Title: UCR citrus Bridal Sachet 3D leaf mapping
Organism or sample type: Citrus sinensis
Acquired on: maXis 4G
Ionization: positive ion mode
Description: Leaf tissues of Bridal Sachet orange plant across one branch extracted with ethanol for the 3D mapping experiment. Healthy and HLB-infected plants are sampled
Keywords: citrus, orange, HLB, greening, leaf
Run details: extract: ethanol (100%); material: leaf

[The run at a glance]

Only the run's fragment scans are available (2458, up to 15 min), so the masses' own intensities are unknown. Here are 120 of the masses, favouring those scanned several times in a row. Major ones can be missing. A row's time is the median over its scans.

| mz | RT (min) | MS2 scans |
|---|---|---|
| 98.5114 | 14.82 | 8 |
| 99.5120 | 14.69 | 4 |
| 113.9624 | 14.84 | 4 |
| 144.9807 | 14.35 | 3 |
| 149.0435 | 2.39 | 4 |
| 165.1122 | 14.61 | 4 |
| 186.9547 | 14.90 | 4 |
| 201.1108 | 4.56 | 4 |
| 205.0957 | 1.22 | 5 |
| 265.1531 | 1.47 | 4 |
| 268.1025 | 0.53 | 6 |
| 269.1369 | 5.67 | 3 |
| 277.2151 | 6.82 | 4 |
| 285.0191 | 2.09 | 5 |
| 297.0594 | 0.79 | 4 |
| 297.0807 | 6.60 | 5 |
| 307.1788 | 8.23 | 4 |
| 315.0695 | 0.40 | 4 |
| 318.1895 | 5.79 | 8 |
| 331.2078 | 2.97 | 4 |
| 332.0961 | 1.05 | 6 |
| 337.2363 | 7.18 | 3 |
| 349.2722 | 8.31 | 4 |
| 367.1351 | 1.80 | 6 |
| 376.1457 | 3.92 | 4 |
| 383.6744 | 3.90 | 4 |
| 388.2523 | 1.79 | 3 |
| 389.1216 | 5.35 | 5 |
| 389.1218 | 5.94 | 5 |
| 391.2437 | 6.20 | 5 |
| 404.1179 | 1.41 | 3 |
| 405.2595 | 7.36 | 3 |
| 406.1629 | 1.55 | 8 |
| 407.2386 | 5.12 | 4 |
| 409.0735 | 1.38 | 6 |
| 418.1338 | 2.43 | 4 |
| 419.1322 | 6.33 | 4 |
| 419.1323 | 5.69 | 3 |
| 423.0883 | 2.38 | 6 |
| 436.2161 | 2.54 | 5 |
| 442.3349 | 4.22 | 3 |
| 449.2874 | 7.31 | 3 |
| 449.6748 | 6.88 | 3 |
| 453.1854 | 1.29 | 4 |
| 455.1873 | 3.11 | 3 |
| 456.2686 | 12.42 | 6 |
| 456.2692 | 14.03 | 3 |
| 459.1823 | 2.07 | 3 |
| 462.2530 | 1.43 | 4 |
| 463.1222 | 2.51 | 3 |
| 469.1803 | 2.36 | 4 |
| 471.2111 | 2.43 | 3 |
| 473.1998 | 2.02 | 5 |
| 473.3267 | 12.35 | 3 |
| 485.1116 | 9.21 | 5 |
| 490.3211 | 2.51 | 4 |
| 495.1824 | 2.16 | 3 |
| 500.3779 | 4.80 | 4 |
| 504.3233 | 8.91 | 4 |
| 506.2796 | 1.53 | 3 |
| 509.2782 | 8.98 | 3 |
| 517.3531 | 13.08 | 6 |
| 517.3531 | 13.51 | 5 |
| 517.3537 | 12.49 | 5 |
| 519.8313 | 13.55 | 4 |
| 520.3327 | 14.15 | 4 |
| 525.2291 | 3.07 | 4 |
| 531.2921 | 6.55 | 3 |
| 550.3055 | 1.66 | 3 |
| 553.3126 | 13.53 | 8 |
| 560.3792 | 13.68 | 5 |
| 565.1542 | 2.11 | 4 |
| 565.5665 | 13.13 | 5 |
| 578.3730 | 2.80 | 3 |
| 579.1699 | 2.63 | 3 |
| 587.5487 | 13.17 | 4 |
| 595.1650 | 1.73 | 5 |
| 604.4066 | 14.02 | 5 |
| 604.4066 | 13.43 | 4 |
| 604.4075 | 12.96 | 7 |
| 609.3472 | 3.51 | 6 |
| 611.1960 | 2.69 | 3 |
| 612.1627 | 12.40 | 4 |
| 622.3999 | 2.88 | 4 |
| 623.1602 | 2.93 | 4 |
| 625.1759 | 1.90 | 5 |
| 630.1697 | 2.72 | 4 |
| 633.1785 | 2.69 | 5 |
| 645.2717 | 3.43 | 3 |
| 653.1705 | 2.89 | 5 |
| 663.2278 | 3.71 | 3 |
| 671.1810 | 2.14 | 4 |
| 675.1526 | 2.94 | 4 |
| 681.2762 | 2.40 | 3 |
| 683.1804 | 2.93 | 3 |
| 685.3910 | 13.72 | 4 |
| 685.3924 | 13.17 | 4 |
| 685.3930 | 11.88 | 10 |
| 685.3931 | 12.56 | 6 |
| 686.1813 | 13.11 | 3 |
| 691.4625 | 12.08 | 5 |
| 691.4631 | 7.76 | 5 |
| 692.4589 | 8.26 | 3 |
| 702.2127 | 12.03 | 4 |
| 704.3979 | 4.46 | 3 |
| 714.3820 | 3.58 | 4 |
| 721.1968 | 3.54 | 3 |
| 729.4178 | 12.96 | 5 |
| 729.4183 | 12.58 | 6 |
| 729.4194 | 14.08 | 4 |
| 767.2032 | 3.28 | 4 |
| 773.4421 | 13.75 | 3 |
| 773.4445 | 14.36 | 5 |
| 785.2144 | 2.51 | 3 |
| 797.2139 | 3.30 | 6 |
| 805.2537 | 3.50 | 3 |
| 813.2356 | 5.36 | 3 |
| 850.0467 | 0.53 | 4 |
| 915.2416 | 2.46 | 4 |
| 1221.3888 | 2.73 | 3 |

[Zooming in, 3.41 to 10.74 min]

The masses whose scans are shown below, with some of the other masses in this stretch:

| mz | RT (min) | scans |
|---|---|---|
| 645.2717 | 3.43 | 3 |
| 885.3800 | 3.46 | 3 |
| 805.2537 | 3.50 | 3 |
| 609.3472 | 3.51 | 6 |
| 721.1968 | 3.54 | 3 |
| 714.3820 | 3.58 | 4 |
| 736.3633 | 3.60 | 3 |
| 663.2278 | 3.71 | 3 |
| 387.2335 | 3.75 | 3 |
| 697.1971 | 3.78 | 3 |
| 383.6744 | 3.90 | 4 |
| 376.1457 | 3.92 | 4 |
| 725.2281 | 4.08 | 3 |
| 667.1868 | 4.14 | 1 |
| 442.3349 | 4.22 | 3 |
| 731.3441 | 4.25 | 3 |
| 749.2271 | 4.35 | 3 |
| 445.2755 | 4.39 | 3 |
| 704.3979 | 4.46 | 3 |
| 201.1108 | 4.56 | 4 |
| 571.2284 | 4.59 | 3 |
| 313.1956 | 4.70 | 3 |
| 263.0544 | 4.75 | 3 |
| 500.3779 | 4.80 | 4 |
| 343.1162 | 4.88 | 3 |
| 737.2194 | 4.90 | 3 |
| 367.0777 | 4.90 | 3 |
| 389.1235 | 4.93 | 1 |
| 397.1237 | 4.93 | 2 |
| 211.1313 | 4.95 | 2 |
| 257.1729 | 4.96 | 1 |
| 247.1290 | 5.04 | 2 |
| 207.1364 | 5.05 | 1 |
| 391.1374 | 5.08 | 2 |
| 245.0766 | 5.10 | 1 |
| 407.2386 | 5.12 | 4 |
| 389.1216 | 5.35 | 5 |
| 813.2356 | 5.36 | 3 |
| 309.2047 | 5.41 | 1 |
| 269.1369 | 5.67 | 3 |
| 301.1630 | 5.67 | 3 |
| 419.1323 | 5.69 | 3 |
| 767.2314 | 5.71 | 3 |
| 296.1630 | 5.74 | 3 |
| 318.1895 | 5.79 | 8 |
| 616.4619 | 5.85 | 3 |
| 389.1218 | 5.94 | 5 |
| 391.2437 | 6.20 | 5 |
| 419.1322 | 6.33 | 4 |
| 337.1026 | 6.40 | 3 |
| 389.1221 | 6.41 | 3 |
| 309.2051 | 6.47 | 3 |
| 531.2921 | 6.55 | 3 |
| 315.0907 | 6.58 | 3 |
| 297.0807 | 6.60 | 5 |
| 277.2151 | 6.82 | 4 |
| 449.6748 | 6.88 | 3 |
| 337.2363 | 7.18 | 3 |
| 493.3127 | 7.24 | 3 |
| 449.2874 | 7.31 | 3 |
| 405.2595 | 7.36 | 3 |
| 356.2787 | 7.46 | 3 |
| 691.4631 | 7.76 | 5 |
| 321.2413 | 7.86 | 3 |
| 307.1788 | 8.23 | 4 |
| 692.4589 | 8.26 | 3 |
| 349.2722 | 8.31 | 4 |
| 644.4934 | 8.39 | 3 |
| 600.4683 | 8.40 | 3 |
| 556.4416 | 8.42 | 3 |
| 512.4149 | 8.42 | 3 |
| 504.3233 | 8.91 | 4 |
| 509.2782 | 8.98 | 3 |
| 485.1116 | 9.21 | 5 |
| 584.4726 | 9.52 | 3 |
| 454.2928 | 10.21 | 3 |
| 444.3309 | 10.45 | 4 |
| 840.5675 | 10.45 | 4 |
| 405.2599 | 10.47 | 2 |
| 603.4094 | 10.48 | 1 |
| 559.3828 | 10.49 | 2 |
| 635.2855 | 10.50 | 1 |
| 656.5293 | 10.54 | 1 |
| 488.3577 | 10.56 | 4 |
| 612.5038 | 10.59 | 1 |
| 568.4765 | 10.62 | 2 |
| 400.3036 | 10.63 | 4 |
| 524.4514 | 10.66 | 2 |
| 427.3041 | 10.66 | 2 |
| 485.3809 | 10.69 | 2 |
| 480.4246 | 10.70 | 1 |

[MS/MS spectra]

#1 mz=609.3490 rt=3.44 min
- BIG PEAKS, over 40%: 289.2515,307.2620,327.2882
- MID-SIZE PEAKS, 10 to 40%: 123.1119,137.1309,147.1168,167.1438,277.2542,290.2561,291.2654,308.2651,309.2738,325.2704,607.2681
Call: Fragments with one fitting formula: 147.1168 C11H15+.

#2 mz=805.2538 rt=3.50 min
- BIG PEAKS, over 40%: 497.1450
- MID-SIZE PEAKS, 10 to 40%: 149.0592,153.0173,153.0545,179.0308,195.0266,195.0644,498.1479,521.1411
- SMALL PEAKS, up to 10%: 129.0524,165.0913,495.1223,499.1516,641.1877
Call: Tentative composition C38H45O19+.
Peak assignments:
149.0592 C9H9O2+
153.0173 C7H5O4+
153.0545 C8H9O3+
165.0913 C10H13O2+
195.0266 C9H7O5+
195.0644 C10H11O4+
521.1411 C28H25O10+

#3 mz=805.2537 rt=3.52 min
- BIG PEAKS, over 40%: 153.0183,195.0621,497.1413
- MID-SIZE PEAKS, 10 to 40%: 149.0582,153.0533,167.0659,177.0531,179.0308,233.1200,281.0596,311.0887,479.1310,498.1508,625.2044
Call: Unassigned.

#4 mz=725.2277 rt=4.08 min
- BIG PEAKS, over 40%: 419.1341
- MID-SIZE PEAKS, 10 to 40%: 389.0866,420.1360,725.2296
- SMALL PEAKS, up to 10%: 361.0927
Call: Ion C33H41O18+, likely [M+H]+ of C33H40O18; structure open. Likely class: Flavonoids.
Ranked candidates for C33H40O18 [M+H]+:
Natsudaidain 3-(4-O-3-hydroxy-3-methylglutaroylglucoside), COc1ccc(-c2oc3c(OC)c(OC)c(OC)c(OC)c3c(=O)c2OC2OC(CO)C(OC(=O)CC(C)(O)CC(=O)O)C(O)C2O)cc1OC, p=0.43
COc1ccc(-c2oc3c(OC)c(OC)c(OC)c(OC)c3c(=O)c2OC2OC(COC(=O)CC(C)(O)CC(=O)O)C(O)C(O)C2O)cc1OC, p=0.36
none of these, p=0.21
Peak assignments:
361.0927 C18H17O8+
389.0866 C19H17O9+
419.1341 C21H23O9+
725.2296 C33H41O18+ (precursor)

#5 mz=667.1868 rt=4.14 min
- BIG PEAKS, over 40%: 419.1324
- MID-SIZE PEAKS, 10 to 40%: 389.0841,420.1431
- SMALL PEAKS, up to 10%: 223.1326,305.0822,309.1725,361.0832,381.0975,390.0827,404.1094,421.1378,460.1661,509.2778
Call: Ion C30H35O17+, likely [M+H]+ of C30H34O17; structure open. Likely class: Flavonoids.
Peak assignments:
223.1326 C13H19O3+
361.0832 C25H13O3+
381.0975 C21H17O7+
389.0841 C19H17O9+
419.1324 C21H23O9+

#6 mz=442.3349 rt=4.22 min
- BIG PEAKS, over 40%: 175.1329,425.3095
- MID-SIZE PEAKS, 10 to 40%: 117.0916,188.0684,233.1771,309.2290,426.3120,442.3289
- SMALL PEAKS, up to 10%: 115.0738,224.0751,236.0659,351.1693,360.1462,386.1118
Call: Ion formula C21H48NO8+; adduct and structure open. Likely class: Organooxygen compounds.
Peak assignments:
115.0738 C6H11O2+
117.0916 C6H13O2+
175.1329 C9H19O3+
233.1771 C15H23NO+•
309.2290 C18H31NO3+•
425.3095 C21H45O8+

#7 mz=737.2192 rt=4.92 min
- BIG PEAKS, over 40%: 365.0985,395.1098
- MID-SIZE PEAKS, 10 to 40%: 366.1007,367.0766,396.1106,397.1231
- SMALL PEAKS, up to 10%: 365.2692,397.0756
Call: Tentative composition C32H42NaO18+. This scan alone may not settle the call.
Peak assignments:
365.2692 C22H37O4+

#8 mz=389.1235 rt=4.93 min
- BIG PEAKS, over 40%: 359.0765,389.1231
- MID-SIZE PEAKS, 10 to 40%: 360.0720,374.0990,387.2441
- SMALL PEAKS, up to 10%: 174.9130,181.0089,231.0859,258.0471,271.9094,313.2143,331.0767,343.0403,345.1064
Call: Tentative composition C20H21O8+.
Peak assignments:
231.0859 C10H15O6+
359.0765 C18H15O8+
374.0990 C19H18O8+•
389.1231 C20H21O8+ (precursor)

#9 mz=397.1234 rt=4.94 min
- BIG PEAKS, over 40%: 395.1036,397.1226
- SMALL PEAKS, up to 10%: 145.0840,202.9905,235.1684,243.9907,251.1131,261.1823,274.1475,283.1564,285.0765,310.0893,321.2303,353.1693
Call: Tentative composition C20H22NaO7+. This scan alone may not settle the call.

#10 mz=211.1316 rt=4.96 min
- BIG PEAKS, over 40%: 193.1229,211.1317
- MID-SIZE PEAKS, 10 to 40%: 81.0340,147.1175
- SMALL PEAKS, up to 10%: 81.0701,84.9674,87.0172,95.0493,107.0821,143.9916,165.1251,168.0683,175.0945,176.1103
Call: Ion formula C12H19O3+; adduct and structure open.
Peak assignments:
81.0340 C5H5O+
81.0701 C6H9+
95.0493 C6H7O+
147.1175 C11H15+
193.1229 C12H17O2+
211.1317 C12H19O3+ (precursor)

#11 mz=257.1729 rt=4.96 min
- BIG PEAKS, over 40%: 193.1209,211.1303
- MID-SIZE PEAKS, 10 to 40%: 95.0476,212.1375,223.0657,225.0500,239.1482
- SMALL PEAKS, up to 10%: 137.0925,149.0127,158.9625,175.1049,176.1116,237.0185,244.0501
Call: Tentative composition C14H25O4+. This scan alone may not settle the call. Much of the strong signal is not assigned to this ion.

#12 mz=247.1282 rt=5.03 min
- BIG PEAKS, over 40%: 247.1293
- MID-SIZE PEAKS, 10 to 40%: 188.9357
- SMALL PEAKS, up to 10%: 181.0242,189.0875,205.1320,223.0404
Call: Tentative composition C13H20NaO3+. Another ion of the same compound would help confirm this.

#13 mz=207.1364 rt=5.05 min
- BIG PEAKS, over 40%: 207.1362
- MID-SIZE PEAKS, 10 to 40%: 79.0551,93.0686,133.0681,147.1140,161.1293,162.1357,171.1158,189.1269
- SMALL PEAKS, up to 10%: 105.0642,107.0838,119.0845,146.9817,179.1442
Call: Ion formula C13H19O2+; adduct and structure open.

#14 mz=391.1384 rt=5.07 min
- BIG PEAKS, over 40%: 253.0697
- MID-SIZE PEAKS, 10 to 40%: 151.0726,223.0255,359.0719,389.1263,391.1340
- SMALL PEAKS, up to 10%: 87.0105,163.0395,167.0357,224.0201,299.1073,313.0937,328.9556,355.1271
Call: Tentative composition C20H23O8+.
Peak assignments:
163.0395 C9H7O3+
253.0697 C12H13O6+
391.1340 C20H23O8+ (precursor)

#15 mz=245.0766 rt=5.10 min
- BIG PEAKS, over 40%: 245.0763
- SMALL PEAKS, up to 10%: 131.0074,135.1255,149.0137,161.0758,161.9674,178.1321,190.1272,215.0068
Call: Tentative composition C12H14NaO4+. Another ion of the same compound would help confirm this.

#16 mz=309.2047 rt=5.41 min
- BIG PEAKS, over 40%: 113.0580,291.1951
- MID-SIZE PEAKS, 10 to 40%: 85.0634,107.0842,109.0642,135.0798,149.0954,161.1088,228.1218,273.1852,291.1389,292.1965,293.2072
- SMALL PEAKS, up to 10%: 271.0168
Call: Ion formula C18H29O4+; adduct and structure open.
Peak assignments:
85.0634 C5H9O+
107.0842 C8H11+
109.0642 C7H9O+
113.0580 C6H9O2+
135.0798 C9H11O+
149.0954 C10H13O+
273.1852 C18H25O2+
291.1951 C18H27O3+

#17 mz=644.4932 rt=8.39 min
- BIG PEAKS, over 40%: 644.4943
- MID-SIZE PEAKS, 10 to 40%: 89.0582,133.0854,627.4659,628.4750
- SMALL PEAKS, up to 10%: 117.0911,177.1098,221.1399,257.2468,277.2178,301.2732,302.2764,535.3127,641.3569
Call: Ion C32H70NO11+, likely [M+NH4]+ of C32H66O11; structure open. Likely class: Organooxygen compounds.
Ranked candidates for C32H66O11 [M+NH4]+:
CCCCCCCCCCCCOCCOCCOCCOCCOCCOCCOCCOCCOCCOCCO, p=0.51
none of these, p=0.49
Peak assignments:
89.0582 C4H9O2+
117.0911 C6H13O2+
133.0854 C6H13O3+
221.1399 C13H19NO2+•
257.2468 C16H33O2+
301.2732 C18H37O3+
627.4659 C32H67O11+
644.4943 C32H70NO11+ (precursor)

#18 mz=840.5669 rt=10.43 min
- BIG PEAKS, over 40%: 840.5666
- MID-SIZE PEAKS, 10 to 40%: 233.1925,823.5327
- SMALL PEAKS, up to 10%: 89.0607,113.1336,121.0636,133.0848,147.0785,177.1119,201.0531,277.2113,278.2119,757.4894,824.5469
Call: Tentative composition C42H82NO15+. This scan alone may not settle the call.
Peak assignments:
121.0636 C8H9O+
133.0848 C6H13O3+
177.1119 C8H17O4+
201.0531 C12H9O3+
757.4894 C37H73O15+
823.5327 C42H79O15+
840.5666 C42H82NO15+ (precursor)

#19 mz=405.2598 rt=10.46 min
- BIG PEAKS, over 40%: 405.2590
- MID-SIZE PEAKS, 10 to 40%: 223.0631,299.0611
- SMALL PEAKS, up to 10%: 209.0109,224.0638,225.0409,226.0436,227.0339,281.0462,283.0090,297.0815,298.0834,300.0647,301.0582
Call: Tentative composition C22H38NaO5+. Another ion of the same compound would help confirm this.

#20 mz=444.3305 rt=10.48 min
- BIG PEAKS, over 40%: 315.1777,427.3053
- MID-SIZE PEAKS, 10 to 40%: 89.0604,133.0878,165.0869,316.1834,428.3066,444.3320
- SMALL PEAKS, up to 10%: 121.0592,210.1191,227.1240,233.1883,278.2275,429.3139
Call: [M+NH4]+ of C24H42O6, probably CC(C)(C)CC(C)(C)c1ccc(OCCOCCOCCOCCOCCO)cc1. Likely class: Benzene and substituted derivatives. This scan alone may not settle the call.
Ranked candidates for C24H42O6 [M+NH4]+:
CC(C)(C)CC(C)(C)c1ccc(OCCOCCOCCOCCOCCO)cc1, p=0.72
none of these, p=0.28
Peak assignments:
233.1883 C16H25O+
315.1777 C16H27O6+
427.3053 C24H43O6+
444.3320 C24H46NO6+ (precursor)

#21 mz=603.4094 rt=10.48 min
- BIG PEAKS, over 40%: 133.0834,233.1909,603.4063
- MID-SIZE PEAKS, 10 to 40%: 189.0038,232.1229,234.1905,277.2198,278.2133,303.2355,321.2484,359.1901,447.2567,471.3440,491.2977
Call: Tentative composition C32H59O10+. This scan alone may not settle the call. Much of the strong signal is not assigned to this ion.

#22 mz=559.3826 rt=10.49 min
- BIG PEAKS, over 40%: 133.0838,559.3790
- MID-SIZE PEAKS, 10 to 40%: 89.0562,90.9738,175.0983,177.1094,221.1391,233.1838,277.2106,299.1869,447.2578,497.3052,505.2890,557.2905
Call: Tentative composition C30H55O9+. Much of the strong signal is not assigned to this ion.

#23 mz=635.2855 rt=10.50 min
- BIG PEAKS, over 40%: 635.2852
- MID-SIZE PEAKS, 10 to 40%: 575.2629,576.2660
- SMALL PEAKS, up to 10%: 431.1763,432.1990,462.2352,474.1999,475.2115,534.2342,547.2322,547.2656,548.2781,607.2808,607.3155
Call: Tentative composition C37H39N4O6+.
Peak assignments:
432.1990 C21H28N4O6+•
462.2352 C27H32N3O4+
474.1999 C27H28N3O5+
534.2342 C33H32N3O4+
547.2322 C33H31N4O4+
548.2781 C36H38NO4+
575.2629 C35H35N4O4+
635.2852 C37H39N4O6+ (precursor)

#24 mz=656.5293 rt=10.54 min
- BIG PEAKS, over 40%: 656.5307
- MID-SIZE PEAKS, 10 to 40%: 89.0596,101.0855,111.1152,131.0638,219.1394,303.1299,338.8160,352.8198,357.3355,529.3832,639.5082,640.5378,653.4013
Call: Tentative composition C34H74NO10+. This scan alone may not settle the call.

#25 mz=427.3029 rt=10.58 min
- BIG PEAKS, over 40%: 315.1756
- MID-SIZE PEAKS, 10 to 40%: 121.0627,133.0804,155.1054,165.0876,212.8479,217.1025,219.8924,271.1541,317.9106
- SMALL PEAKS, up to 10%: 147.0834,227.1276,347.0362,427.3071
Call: Tentative composition C24H43O6+. Another ion of the same compound would help confirm this. Much of the strong signal is not assigned to this ion.

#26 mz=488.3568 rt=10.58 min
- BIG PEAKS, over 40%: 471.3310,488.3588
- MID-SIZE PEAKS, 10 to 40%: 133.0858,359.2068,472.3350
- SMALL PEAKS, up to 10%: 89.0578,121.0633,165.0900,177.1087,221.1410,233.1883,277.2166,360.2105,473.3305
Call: [M+NH4]+ of C26H46O7, probably CC(C)(C)CC(C)(C)c1ccc(OCCOCCOCCOCCOCCOCCO)cc1. Likely class: Benzene and substituted derivatives.
Ranked candidates for C26H46O7 [M+NH4]+:
CC(C)(C)CC(C)(C)c1ccc(OCCOCCOCCOCCOCCOCCO)cc1, p=0.75
none of these, p=0.25
Peak assignments:
121.0633 C8H9O+
165.0900 C10H13O2+
233.1883 C16H25O+
359.2068 C18H31O7+
471.3310 C26H47O7+
488.3588 C26H50NO7+ (precursor)

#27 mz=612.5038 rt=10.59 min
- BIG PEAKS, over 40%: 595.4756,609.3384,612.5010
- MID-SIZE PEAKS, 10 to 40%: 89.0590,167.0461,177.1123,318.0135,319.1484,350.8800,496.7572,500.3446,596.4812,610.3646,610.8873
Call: Ion formula C32H70NO9+; adduct and structure open. This scan alone may not settle the call.

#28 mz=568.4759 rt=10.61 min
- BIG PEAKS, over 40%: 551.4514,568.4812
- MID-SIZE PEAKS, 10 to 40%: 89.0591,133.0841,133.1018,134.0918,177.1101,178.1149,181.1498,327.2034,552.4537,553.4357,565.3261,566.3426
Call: Tentative composition C30H66NO8+.

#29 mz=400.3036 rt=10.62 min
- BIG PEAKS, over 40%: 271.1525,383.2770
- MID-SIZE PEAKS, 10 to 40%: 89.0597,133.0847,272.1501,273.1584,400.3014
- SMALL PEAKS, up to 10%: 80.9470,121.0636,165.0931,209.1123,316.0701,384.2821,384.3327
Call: Tentatively Triton X-45(n=4), CC(C)(C)CC(C)(C)c1ccc(OCCOCCOCCOCCO)cc1 (C22H38O5, [M+NH4]+).
Ranked candidates for C22H38O5 [M+NH4]+:
Triton X-45(n=4), CC(C)(C)CC(C)(C)c1ccc(OCCOCCOCCOCCO)cc1, p=0.66
CCCCCC(C)(C)c1ccc(OCCOCCOCCOCCO)cc1, p=0.03
none of these, p=0.31
Peak assignments:
121.0636 C8H9O+
271.1525 C14H23O5+
272.1501 C13H22NO5+
383.2770 C22H39O5+
400.3014 C22H42NO5+ (precursor)

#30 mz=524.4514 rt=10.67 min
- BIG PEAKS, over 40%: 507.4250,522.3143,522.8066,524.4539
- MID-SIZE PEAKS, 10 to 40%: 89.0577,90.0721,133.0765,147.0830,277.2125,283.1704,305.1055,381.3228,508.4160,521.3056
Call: Ion formula C28H62NO7+; adduct and structure open. This scan alone may not settle the call. Much of the strong signal is not assigned to this ion.

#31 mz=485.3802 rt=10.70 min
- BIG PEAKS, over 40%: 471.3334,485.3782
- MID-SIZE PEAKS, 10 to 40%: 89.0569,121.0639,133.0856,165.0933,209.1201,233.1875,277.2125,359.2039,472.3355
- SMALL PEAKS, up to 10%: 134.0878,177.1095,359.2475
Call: Ion formula C26H54NaO6+; adduct and structure open. Another ion of the same compound would help confirm this. Much of the strong signal is not assigned to this ion.

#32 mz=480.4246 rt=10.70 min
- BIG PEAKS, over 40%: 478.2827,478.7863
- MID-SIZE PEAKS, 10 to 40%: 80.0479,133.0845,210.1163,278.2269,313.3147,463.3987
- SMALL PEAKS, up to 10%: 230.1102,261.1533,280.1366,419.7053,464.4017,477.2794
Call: Ion formula C26H58NO6+; adduct and structure open. This scan alone may not settle the call. Much of the strong signal is not assigned to this ion.

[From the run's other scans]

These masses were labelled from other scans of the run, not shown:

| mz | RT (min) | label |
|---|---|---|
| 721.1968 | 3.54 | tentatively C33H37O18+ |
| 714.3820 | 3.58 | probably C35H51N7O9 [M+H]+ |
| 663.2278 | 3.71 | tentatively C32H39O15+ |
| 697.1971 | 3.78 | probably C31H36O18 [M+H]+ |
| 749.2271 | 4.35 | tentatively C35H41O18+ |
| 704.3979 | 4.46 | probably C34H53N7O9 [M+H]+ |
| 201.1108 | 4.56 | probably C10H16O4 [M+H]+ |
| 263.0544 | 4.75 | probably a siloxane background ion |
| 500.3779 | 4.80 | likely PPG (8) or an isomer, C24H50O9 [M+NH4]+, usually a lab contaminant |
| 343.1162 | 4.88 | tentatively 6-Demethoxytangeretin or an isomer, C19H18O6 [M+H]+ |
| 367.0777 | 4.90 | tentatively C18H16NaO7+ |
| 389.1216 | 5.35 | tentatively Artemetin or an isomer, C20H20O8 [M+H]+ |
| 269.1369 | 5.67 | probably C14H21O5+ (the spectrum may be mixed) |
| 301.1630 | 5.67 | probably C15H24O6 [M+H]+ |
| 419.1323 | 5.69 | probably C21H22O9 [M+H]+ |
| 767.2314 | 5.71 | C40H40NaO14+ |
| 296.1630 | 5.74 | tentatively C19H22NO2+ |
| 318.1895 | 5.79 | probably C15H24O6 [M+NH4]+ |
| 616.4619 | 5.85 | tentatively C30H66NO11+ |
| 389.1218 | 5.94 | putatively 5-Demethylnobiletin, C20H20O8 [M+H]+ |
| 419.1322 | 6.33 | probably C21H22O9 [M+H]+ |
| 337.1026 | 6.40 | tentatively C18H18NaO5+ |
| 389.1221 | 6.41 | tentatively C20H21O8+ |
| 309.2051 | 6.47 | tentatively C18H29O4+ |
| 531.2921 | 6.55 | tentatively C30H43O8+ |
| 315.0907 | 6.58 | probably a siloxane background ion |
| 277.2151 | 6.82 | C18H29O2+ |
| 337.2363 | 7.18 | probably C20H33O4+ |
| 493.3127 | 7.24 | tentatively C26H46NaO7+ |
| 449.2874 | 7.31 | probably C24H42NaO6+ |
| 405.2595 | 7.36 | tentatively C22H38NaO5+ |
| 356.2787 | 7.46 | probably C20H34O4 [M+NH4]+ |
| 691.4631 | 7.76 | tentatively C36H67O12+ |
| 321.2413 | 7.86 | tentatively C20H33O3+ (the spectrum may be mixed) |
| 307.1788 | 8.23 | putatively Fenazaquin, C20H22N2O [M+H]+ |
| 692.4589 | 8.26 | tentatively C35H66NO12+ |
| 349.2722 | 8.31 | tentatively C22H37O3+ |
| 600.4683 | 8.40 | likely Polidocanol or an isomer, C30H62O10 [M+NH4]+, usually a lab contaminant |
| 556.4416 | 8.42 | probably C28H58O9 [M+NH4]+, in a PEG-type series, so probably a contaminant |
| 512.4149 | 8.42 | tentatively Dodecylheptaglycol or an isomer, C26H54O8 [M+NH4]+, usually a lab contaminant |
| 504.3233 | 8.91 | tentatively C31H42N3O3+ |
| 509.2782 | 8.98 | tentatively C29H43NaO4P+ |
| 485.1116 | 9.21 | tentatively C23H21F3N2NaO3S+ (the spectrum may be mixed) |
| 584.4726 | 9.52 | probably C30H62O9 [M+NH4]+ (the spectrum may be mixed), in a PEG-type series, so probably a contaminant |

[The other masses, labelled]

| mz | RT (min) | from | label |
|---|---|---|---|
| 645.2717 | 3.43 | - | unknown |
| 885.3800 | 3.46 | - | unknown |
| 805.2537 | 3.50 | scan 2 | tentatively C38H45O19+ |
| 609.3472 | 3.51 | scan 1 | unknown |
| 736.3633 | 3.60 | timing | probably [M+Na]+ of the molecule that gives 714.3820 (C35H51N7O9) |
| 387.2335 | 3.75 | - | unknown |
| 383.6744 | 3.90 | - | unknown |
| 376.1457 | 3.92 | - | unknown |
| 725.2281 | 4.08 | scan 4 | probably C33H40O18 [M+H]+ |
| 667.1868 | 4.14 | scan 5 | probably C30H34O17 [M+H]+ |
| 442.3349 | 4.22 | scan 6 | C21H48NO8+ |
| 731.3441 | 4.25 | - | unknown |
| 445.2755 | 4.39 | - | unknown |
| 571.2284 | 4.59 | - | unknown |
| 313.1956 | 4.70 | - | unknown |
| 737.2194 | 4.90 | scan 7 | tentatively C32H42NaO18+ |
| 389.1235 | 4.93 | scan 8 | tentatively C20H21O8+ |
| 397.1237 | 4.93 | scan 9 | tentatively C20H22NaO7+ |
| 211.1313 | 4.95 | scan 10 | C12H19O3+ |
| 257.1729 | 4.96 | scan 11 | tentatively C14H25O4+ (the spectrum may be mixed) |
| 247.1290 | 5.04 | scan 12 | tentatively C13H20NaO3+ |
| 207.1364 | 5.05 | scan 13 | probably C13H19O2+ |
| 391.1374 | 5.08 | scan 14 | tentatively C20H23O8+ |
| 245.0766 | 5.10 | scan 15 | tentatively C12H14NaO4+ |
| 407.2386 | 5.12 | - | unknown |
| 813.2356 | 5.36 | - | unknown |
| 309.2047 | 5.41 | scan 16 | C18H29O4+ |
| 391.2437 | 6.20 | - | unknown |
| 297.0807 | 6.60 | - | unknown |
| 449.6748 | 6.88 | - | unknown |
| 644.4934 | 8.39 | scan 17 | probably C32H66O11 [M+NH4]+, in a PEG-type series, so probably a contaminant |
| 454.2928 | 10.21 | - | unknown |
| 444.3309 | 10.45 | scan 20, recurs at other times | likely CC(C)(C)CC(C)(C)c1ccc(OCCOCCOCCOCCOCCO)cc1, C24H42O6 [M+NH4]+, usually a lab contaminant (perhaps background, or a peak's tail) |
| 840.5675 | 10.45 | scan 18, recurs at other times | tentatively C42H82NO15+ (perhaps background, or a peak's tail) |
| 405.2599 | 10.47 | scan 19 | tentatively C22H38NaO5+ |
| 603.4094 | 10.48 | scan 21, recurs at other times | tentatively C32H59O10+ (the spectrum may be mixed) (perhaps background, or a peak's tail) |
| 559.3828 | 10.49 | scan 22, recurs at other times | tentatively C30H55O9+ (the spectrum may be mixed) (perhaps background, or a peak's tail) |
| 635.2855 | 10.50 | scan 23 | tentatively C37H39N4O6+ |
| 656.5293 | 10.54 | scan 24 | tentatively C34H74NO10+, in a PEG-type series, so probably a contaminant |
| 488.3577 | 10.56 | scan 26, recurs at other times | likely CC(C)(C)CC(C)(C)c1ccc(OCCOCCOCCOCCOCCOCCO)cc1, C26H46O7 [M+NH4]+, usually a lab contaminant (perhaps background, or a peak's tail) |
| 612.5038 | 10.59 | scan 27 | probably C32H70NO9+, in a PEG-type series, so probably a contaminant |
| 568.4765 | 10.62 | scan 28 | tentatively C30H66NO8+, in a PEG-type series, so probably a contaminant |
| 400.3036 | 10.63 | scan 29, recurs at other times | tentatively Triton X-45(n=4), C22H38O5 [M+NH4]+, usually a lab contaminant (perhaps background, or a peak's tail) |
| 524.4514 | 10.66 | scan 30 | probably C28H62NO7+ (the spectrum may be mixed), in a PEG-type series, so probably a contaminant |
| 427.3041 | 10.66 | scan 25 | tentatively C24H43O6+ (the spectrum may be mixed) |
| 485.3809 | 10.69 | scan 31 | probably C26H54NaO6+ (the spectrum may be mixed) |
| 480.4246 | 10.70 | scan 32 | probably C26H58NO6+ (the spectrum may be mixed), in a PEG-type series, so probably a contaminant |

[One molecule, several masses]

- At 3.58 min, 2 masses probably come from one molecule, C35H51N7O9: 714.3820 [M+H]+ and 736.3633 [M+Na]+.